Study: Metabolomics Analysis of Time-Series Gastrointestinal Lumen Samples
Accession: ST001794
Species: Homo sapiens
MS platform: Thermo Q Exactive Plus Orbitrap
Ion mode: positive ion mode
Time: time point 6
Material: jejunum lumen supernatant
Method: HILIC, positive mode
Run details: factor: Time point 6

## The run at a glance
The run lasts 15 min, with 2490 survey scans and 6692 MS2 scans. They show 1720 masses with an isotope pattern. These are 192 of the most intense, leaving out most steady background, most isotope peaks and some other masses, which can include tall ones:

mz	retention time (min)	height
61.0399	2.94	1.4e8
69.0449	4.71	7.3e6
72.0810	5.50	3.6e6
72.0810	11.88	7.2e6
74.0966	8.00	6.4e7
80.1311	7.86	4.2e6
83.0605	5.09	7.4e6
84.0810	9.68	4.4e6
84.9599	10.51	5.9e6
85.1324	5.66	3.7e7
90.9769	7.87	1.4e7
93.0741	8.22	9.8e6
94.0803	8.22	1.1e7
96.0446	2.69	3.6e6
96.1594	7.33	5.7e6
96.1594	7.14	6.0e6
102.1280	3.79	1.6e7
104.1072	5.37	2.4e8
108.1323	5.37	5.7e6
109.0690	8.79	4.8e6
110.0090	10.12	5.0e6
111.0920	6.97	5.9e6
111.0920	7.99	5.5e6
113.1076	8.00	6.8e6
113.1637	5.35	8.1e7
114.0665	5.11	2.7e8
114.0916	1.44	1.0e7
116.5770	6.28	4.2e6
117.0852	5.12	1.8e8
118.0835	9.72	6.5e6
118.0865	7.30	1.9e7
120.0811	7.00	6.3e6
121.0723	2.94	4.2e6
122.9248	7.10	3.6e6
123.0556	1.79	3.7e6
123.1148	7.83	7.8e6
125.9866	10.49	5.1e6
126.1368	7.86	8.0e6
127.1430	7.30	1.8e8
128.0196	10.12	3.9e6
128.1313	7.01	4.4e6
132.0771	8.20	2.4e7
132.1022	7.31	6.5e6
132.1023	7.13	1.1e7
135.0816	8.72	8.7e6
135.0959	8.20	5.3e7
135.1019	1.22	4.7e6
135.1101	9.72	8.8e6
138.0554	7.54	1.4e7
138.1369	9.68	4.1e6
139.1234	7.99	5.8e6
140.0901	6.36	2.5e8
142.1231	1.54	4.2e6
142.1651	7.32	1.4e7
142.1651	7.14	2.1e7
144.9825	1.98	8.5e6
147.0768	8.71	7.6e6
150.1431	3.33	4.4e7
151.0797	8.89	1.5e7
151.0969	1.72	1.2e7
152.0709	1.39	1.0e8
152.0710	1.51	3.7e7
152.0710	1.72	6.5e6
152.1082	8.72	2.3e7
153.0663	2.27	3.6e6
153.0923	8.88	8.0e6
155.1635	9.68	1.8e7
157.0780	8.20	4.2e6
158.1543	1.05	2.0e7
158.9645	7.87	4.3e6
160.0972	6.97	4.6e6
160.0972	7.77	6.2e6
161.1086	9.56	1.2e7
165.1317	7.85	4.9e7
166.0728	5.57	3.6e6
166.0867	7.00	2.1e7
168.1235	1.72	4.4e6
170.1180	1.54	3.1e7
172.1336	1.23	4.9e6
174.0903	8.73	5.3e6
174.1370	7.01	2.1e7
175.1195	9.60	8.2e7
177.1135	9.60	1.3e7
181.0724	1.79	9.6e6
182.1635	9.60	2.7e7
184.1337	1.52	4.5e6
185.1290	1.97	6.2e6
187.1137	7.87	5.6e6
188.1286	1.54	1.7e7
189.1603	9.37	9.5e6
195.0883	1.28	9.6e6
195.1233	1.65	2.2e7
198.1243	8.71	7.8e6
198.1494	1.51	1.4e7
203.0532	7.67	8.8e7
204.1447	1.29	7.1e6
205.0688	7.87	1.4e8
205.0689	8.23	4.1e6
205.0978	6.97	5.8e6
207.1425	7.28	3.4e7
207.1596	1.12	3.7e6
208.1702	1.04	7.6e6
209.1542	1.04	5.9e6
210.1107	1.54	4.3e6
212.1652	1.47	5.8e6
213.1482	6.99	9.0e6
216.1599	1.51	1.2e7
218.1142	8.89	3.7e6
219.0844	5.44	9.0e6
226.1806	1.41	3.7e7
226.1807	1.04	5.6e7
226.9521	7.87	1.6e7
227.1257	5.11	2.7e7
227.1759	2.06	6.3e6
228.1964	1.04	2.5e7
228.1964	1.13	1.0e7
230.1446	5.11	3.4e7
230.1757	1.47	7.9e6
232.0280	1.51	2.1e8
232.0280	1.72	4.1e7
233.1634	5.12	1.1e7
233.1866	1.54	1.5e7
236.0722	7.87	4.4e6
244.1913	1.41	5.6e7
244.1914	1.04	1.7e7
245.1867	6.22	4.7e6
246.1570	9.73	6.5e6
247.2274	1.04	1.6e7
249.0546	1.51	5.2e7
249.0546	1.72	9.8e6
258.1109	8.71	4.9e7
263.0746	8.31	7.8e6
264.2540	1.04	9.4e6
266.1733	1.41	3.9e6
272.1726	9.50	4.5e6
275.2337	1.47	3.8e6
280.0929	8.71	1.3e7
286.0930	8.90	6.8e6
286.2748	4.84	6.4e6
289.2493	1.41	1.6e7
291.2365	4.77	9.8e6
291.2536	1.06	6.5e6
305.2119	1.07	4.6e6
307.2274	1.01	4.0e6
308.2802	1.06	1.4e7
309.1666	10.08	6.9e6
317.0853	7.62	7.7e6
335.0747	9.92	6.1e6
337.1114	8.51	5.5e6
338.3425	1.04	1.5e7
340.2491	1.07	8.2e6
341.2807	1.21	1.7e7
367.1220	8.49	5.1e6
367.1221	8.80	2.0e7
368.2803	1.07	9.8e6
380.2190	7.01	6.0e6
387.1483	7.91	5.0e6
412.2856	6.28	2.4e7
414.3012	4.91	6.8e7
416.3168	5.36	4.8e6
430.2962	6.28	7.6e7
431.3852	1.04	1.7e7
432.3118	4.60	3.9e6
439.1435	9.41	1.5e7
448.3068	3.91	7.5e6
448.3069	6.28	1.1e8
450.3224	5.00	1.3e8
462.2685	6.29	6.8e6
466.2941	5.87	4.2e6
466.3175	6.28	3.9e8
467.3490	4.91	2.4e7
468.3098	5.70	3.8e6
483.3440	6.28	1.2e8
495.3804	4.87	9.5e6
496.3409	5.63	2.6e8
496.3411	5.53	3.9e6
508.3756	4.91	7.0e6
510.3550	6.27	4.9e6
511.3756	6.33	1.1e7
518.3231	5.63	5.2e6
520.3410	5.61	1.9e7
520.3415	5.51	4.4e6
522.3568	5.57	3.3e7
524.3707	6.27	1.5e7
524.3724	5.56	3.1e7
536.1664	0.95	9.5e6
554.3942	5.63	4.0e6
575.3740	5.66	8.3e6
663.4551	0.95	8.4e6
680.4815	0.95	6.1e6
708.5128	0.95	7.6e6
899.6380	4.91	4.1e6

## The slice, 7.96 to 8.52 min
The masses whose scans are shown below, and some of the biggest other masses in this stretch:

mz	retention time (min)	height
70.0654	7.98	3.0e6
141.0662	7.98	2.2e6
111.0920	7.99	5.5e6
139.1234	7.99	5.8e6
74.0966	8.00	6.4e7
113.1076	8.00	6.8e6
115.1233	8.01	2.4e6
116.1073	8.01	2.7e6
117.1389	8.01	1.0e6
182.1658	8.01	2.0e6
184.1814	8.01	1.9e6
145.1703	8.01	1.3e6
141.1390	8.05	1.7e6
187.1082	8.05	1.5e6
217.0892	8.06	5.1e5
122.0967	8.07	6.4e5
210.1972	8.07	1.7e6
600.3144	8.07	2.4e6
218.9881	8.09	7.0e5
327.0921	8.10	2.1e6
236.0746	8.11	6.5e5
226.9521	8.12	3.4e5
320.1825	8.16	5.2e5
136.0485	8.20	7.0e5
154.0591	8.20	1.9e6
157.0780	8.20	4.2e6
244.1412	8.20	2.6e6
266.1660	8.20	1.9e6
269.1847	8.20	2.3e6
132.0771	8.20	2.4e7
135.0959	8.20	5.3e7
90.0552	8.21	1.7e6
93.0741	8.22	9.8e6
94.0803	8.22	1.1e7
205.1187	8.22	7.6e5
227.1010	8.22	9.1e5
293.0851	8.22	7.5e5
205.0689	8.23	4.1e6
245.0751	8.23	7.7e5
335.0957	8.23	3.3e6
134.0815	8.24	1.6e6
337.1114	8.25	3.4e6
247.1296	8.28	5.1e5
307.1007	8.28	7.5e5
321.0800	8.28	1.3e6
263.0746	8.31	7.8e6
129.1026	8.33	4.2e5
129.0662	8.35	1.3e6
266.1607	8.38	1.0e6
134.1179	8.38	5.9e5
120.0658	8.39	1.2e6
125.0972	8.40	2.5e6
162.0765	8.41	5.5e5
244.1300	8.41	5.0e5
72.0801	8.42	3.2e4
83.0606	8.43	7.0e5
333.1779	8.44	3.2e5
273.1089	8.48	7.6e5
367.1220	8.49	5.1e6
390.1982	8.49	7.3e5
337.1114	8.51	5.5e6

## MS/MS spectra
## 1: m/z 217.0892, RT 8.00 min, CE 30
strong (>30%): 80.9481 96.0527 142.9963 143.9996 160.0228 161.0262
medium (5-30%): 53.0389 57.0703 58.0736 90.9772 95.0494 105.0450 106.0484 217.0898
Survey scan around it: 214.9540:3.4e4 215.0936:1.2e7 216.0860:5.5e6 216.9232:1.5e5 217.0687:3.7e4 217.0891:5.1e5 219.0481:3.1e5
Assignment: Precursor loses C4H8 to 161.0262. Small ions: 95.0494 C6H7O+, 57.0703 C4H9+, 53.0389 C4H5+.

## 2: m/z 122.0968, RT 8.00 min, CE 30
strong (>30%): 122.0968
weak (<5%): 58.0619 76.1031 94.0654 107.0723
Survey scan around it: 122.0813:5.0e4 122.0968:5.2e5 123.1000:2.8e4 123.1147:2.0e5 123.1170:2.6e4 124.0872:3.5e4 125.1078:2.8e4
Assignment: Likely formula C8H11N ([M+H]+, ion C8H12N+).
Structure candidates for C8H11N [M+H]+, most likely first:
- 5-Ethyl-2-methylpyridine, CCc1ccc(C)nc1 0.20
- 2,4,6-Trimethylpyridine, Cc1cc(C)nc(C)c1 0.10
- 2-Ethyl-5-methylpyridine, CCc1ccc(C)cn1 0.09
- other 0.61
Peak formulas, by exact mass:
- 94.0654 C6H8N+
- 107.0723 C7H9N+•
- 122.0968 precursor

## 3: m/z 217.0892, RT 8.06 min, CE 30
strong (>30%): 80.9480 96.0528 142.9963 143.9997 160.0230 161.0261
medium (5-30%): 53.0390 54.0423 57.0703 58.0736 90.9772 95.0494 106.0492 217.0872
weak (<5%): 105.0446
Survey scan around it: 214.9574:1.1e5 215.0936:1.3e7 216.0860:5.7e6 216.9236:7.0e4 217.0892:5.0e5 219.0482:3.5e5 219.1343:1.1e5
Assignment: Precursor loses C4H8 to 161.0261. Small ions: 95.0494 C6H7O+, 57.0703 C4H9+, 53.0390 C4H5+.

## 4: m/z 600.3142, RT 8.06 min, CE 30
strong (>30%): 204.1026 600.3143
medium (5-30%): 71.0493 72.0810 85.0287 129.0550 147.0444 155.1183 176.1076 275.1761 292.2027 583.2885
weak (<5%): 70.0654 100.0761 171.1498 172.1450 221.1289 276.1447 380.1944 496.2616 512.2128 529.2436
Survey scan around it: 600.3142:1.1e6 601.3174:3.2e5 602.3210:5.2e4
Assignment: Level 4: C28H46N3O11+.
Peak formulas, by exact mass:
- 70.0654 C4H8N+
- 71.0493 C4H7O+
- 72.0810 C4H10N+
- 85.0287 C4H5O2+
- 100.0761 C5H10NO+
- 129.0550 C6H9O3+
- 147.0444 C9H7O2+
- 155.1183 C8H15N2O+
- 171.1498 C9H19N2O+
- 172.1450 C8H18N3O+
- 176.1076 C11H14NO+
- 204.1026 C12H14NO2+
- 221.1289 C12H17N2O2+
- 275.1761 C16H23N2O2+
- 276.1447 C12H22NO6+
- 292.2027 C16H26N3O2+
- 512.2128 C24H34NO11+
- 583.2885 C28H43N2O11+
- 600.3143 precursor

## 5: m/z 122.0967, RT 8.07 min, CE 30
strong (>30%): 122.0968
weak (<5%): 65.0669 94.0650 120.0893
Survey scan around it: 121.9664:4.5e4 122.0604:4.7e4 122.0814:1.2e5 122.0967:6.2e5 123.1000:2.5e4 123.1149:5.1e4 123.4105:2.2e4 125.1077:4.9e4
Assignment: Likely formula C8H11N ([M+H]+, ion C8H12N+).

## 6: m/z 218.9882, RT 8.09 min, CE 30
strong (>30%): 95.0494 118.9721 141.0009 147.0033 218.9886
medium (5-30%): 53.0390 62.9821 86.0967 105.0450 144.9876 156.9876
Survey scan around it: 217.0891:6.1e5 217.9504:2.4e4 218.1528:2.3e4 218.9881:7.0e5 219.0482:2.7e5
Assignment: Unassigned.

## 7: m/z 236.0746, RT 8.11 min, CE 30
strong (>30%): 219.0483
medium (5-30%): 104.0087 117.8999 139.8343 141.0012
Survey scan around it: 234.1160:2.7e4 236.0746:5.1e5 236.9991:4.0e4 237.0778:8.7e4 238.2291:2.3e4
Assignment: Ion formula probably C12H14NO2S+.
Peak formulas, by exact mass:
- 141.0012 C6H5O2S+
- 219.0483 C12H11O2S+

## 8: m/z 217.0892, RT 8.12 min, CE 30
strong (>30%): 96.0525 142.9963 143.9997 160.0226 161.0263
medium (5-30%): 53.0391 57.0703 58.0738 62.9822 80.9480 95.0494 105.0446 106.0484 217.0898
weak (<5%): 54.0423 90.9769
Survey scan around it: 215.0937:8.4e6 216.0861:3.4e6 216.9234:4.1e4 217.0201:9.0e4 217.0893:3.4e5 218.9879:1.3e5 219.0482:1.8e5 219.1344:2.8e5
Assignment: Precursor loses C4H8 to 161.0263. Small ions: 95.0494 C6H7O+, 57.0703 C4H9+, 53.0391 C4H5+.

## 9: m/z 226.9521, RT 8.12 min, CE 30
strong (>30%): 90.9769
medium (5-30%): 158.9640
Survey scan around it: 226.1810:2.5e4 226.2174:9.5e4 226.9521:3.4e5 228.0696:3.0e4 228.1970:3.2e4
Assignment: Likely salt cluster ion.

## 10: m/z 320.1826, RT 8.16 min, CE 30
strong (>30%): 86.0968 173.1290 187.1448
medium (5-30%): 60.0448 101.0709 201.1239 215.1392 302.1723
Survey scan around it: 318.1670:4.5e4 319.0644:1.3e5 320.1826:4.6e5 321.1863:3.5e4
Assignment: Likely formula C13H25N3O6 ([M+H]+, ion C13H26N3O6+). Likely class: Polypeptides.
Structure candidates for C13H25N3O6 [M+H]+, most likely first:
- Thr-Leu-Ser, CC(C)CC(NC(=O)C(N)C(C)O)C(=O)NC(CO)C(=O)O 0.06
- Ser-Leu-Thr, CC(C)CC(NC(=O)C(N)CO)C(=O)NC(C(=O)O)C(C)O 0.04
- other 0.90
Peak formulas, by exact mass:
- 60.0448 C2H6NO+
- 86.0968 C5H12N+
- 101.0709 C4H9N2O+
- 173.1290 C8H17N2O2+
- 187.1448 C9H19N2O2+
- 201.1239 C9H17N2O3+
- 215.1392 C10H19N2O3+
- 302.1723 C13H24N3O5+

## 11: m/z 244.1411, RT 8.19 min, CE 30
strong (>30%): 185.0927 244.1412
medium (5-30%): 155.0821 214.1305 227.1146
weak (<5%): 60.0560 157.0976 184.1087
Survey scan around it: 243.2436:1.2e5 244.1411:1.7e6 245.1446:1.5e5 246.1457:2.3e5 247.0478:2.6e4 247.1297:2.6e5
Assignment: Likely formula C9H17N5O3 ([M+H]+, ion C9H18N5O3+). Likely class: Carboxylic acids and derivatives.
Structure candidates for C9H17N5O3 [M+H]+, most likely first:
- N=C(N)NCCCC1NC(=O)C(CO)NC1=O (in silico) 0.11
- other 0.89
Peak formulas, by exact mass:
- 155.0821 C7H11N2O2+
- 157.0976 C7H13N2O2+
- 184.1087 C8H14N3O2+
- 185.0927 C8H13N2O3+
- 214.1305 C8H16N5O2+
- 227.1146 C9H15N4O3+
- 244.1412 precursor

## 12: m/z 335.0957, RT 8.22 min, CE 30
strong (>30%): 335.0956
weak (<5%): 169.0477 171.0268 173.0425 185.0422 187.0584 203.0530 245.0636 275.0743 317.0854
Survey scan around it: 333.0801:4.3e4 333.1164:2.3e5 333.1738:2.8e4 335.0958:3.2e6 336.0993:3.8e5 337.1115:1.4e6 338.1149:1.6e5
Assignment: Likely formula C11H20O10 ([M+Na]+, ion C11H20NaO10+).
Peak formulas, by exact mass:
- 169.0477 C6H10NaO4+
- 171.0268 C5H8NaO5+
- 173.0425 C5H10NaO5+
- 185.0422 C6H10NaO5+
- 187.0584 C6H12NaO5+
- 203.0530 C6H12NaO6+
- 245.0636 C8H14NaO7+
- 275.0743 C9H16NaO8+
- 317.0854 C11H18NaO9+
- 335.0956 precursor

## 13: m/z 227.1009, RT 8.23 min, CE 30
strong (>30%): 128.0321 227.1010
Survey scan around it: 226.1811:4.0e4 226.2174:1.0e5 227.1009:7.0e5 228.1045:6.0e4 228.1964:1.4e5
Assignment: Ion formula probably C8H16N2NaO4+. Likely class: Carboxylic acids and derivatives.
Peak formulas, by exact mass:
- 128.0321 C3H7NNaO3+
- 227.1010 precursor

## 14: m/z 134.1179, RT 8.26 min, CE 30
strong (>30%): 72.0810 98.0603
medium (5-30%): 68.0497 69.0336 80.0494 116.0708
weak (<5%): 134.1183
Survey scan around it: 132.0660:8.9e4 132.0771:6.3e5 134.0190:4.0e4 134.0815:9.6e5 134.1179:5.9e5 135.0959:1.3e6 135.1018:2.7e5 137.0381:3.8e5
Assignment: Likely formula C6H15NO2 ([M+H]+, ion C6H16NO2+).
Structure candidates for C6H15NO2 [M+H]+, most likely first:
- 2-[2-(ethylamino)ethoxy]ethanol, CCNCCOCCO 0.07
- 2-(2-(Dimethylamino)ethoxy)ethanol, CN(C)CCOCCO 0.03
- other 0.90
Peak formulas, by exact mass:
- 68.0497 C4H6N+
- 69.0336 C4H5O+
- 72.0810 C4H10N+
- 134.1183 precursor

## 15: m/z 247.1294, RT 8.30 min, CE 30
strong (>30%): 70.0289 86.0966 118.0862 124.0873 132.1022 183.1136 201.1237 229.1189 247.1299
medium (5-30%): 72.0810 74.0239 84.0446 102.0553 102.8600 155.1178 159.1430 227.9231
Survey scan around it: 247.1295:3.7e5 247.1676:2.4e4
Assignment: Likely formula C10H18N2O5 ([M+H]+, ion C10H19N2O5+). Likely class: Carboxylic acids and derivatives.
Structure candidates for C10H18N2O5 [M+H]+, most likely first:
- H-glu-val-oh, CC(C)C(NC(=O)C(N)CCC(=O)O)C(=O)O 0.53
- gamma-glutamylvaline, CC(C)C(NC(=O)CCC(N)C(=O)O)C(=O)O 0.08
- other 0.39
Peak formulas, by exact mass:
- 70.0289 C3H4NO+
- 72.0810 C4H10N+
- 74.0239 C2H4NO2+
- 84.0446 C4H6NO+
- 86.0966 C5H12N+
- 102.0553 C4H8NO2+
- 118.0862 C5H12NO2+
- 132.1022 C6H14NO2+
- 155.1178 C8H15N2O+
- 183.1136 C9H15N2O2+
- 201.1237 C9H17N2O3+
- 229.1189 C10H17N2O4+
- 247.1299 precursor

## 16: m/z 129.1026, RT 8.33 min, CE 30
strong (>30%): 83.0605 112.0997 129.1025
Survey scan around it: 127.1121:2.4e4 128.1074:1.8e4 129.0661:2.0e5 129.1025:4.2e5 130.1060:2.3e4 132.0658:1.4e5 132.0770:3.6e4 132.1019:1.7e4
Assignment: Likely formula C6H12N2O ([M+H]+, ion C6H13N2O+).
Structure candidates for C6H12N2O [M+H]+, most likely first:
- 1-oxido-4-aza-1-azoniabicyclo[2.2.2]octane, [O-][N+]12CCN(CC1)CC2 0.24
- N-(3,4,5,6-tetrahydro-2H-azepin-7-yl)hydroxylamine, ONC1=NCCCCC1 0.14
- CCC1=NCCCN1O 0.06
- other 0.56
Peak formulas, by exact mass:
- 83.0605 C4H7N2+
- 129.1025 precursor

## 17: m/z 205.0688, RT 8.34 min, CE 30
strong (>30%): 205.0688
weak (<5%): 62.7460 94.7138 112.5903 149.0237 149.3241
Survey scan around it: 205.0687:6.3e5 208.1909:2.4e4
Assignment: Ion formula C6H14NaO6+; adduct and structure open. Another ion of the same compound would help confirm this.

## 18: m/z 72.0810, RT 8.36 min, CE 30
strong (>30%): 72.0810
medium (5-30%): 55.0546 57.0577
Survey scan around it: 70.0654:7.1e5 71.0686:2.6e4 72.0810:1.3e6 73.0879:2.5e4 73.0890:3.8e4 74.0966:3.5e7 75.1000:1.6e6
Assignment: Ion formula C4H10N+; adduct and structure open.
Peak formulas, by exact mass:
- 55.0546 C4H7+
- 72.0810 precursor

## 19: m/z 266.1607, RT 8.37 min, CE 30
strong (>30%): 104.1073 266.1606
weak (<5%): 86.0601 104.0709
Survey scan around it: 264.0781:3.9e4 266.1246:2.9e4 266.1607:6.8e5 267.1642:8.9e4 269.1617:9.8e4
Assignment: Likely formula C11H24NO6 ([M]+, ion C11H24NO6+).
Structure candidates, most likely first:
- C[N+](C)(C)CCOC1OC(CO)C(O)C(O)C1O as [M]+ 0.46
- 5-aminopentyl beta-mannopyranoside, NCCCCCOC1OC(CO)C(O)C(O)C1O as [M+H]+ 0.04
- other 0.50
Peak formulas, by exact mass:
- 86.0601 C4H8NO+
- 104.0709 C4H10NO2+
- 104.1073 C5H14NO+
- 266.1606 precursor

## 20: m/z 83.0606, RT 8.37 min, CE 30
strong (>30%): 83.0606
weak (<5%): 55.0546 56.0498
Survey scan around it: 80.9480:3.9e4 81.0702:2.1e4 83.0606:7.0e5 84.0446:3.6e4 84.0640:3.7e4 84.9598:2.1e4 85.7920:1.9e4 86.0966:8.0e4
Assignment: Likely formula C4H6N2 ([M+H]+, ion C4H7N2+). Likely class: Azoles.
Structure candidates for C4H6N2 [M+H]+, most likely first:
- Fomepizole, Cc1cn[nH]c1 0.16
- 4-methylimidazole, Cc1cnc[nH]1 0.06
- N-methylpyrazole, Cn1cccn1 0.03
- other 0.75
Peak formulas, by exact mass:
- 56.0498 C3H6N+
- 83.0606 precursor

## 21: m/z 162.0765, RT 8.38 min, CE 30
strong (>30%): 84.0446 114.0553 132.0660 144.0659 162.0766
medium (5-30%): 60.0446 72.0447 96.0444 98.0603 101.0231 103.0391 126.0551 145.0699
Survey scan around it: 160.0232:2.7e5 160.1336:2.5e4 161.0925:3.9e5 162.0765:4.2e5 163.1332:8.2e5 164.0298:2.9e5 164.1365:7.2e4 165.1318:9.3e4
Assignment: Ion formula C6H12NO4+; adduct and structure open.
Peak formulas, by exact mass:
- 60.0446 C2H6NO+
- 72.0447 C3H6NO+
- 84.0446 C4H6NO+
- 96.0444 C5H6NO+
- 98.0603 C5H8NO+
- 101.0231 C4H5O3+
- 103.0391 C4H7O3+
- 114.0553 C5H8NO2+
- 126.0551 C6H8NO2+
- 132.0660 C5H10NO3+
- 144.0659 C6H10NO3+
- 162.0766 precursor

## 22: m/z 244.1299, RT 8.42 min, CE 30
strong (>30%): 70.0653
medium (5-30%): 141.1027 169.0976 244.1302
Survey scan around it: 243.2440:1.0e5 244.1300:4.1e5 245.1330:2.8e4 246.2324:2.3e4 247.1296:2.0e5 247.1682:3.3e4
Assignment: Likely formula C10H17N3O4 ([M+H]+, ion C10H18N3O4+).
Structure candidates for C10H17N3O4 [M+H]+, most likely first:
- Gly-Pro-Ala, CC(NC(=O)C1CCCN1C(=O)CN)C(=O)O 0.21
- Pro-Ala-Gly, CC(NC(=O)C1CCCN1)C(=O)NCC(=O)O 0.05
- other 0.74
Peak formulas, by exact mass:
- 70.0653 C4H8N+
- 141.1027 C7H13N2O+
- 169.0976 C8H13N2O2+
- 244.1302 precursor

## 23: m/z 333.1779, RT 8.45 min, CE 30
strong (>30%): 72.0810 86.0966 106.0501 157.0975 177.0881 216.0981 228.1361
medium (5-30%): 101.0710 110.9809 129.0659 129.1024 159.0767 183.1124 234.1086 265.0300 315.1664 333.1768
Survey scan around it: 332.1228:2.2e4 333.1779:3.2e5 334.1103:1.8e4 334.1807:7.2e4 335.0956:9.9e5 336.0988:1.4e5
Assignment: Likely formula C13H24N4O6 ([M+H]+, ion C13H25N4O6+). Likely class: Polypeptides.
Structure candidates for C13H24N4O6 [M+H]+, most likely first:
- CC(NC(=O)CNC(=O)C(N)C(C)C)C(=O)NC(CO)C(=O)O (in silico) 0.22
- other 0.78
Peak formulas, by exact mass:
- 72.0810 C4H10N+
- 86.0966 C5H12N+
- 101.0710 C4H9N2O+
- 106.0501 C3H8NO3+
- 129.0659 C5H9N2O2+
- 129.1024 C6H13N2O+
- 157.0975 C7H13N2O2+
- 159.0767 C6H11N2O3+
- 177.0881 C6H13N2O4+
- 183.1124 C9H15N2O2+
- 216.0981 C8H14N3O4+
- 234.1086 C8H16N3O5+
- 315.1664 C13H23N4O5+
- 333.1768 precursor

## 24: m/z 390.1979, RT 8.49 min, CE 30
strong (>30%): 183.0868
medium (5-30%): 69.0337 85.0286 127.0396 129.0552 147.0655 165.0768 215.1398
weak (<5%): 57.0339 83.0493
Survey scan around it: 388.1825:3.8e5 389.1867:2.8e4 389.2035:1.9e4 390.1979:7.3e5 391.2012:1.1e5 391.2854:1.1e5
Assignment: Likely formula C14H28O11 ([M+NH4]+, ion C14H32NO11+).
Peak formulas, by exact mass:
- 57.0339 C3H5O+
- 69.0337 C4H5O+
- 83.0493 C5H7O+
- 85.0286 C4H5O2+
- 127.0396 C6H7O3+
- 129.0552 C6H9O3+
- 147.0655 C6H11O4+
- 165.0768 C6H13O5+
- 183.0868 C6H15O6+

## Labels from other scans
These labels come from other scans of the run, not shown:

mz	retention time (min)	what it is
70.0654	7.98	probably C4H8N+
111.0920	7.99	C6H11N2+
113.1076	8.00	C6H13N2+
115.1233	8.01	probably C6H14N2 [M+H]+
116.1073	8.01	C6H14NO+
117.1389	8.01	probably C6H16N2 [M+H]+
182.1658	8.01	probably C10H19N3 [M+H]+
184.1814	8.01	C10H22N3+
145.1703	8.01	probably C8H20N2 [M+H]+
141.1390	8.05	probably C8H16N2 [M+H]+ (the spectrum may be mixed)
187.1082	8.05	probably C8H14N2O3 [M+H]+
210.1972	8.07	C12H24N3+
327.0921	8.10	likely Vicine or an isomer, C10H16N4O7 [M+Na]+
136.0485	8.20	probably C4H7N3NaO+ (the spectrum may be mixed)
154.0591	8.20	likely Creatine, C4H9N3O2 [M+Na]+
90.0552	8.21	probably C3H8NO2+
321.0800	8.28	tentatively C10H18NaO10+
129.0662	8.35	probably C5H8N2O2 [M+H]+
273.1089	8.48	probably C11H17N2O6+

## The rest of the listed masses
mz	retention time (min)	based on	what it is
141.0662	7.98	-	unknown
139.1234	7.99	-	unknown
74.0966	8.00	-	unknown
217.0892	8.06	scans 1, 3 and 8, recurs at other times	unknown (perhaps background, or a peak's tail)
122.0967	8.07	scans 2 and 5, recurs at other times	probably C8H11N [M+H]+ (perhaps background, or a peak's tail)
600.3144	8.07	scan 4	C28H46N3O11+
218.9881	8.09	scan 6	unknown
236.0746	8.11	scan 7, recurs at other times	tentatively C12H14NO2S+ (perhaps background, or a peak's tail)
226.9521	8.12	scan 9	probably a salt cluster ion
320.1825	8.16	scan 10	probably C13H25N3O6 [M+H]+
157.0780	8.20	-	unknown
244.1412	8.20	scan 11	probably C9H17N5O3 [M+H]+
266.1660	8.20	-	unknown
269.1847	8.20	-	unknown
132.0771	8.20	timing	probably [M+H]+ of the molecule that gives 154.0591 (likely Creatine)
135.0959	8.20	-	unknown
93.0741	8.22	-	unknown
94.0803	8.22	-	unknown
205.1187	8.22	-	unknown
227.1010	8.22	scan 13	tentatively C8H16N2NaO4+
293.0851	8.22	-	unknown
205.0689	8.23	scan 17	probably C6H14NaO6+
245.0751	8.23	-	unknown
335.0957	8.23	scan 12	probably C11H20O10 [M+Na]+
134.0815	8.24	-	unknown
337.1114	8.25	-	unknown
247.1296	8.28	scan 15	probably C10H18N2O5 [M+H]+
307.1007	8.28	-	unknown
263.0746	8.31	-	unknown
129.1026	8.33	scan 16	probably C6H12N2O [M+H]+
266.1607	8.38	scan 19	probably C11H24NO6 [M]+
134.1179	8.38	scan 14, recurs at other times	probably C6H15NO2 [M+H]+ (perhaps background, or a peak's tail)
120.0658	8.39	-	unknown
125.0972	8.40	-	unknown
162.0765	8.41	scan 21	C6H12NO4+
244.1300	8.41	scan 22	probably C10H17N3O4 [M+H]+
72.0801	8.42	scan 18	C4H10N+
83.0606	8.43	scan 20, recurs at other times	probably C4H6N2 [M+H]+ (perhaps background, or a peak's tail)
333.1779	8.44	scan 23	probably C13H24N4O6 [M+H]+
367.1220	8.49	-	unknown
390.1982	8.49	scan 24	probably C14H28O11 [M+NH4]+
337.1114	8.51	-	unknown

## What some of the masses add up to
- At 8.20 min, 2 masses probably come from one molecule, likely Creatine (C4H9N3O2): 154.0591 [M+Na]+ and 132.0771 [M+H]+.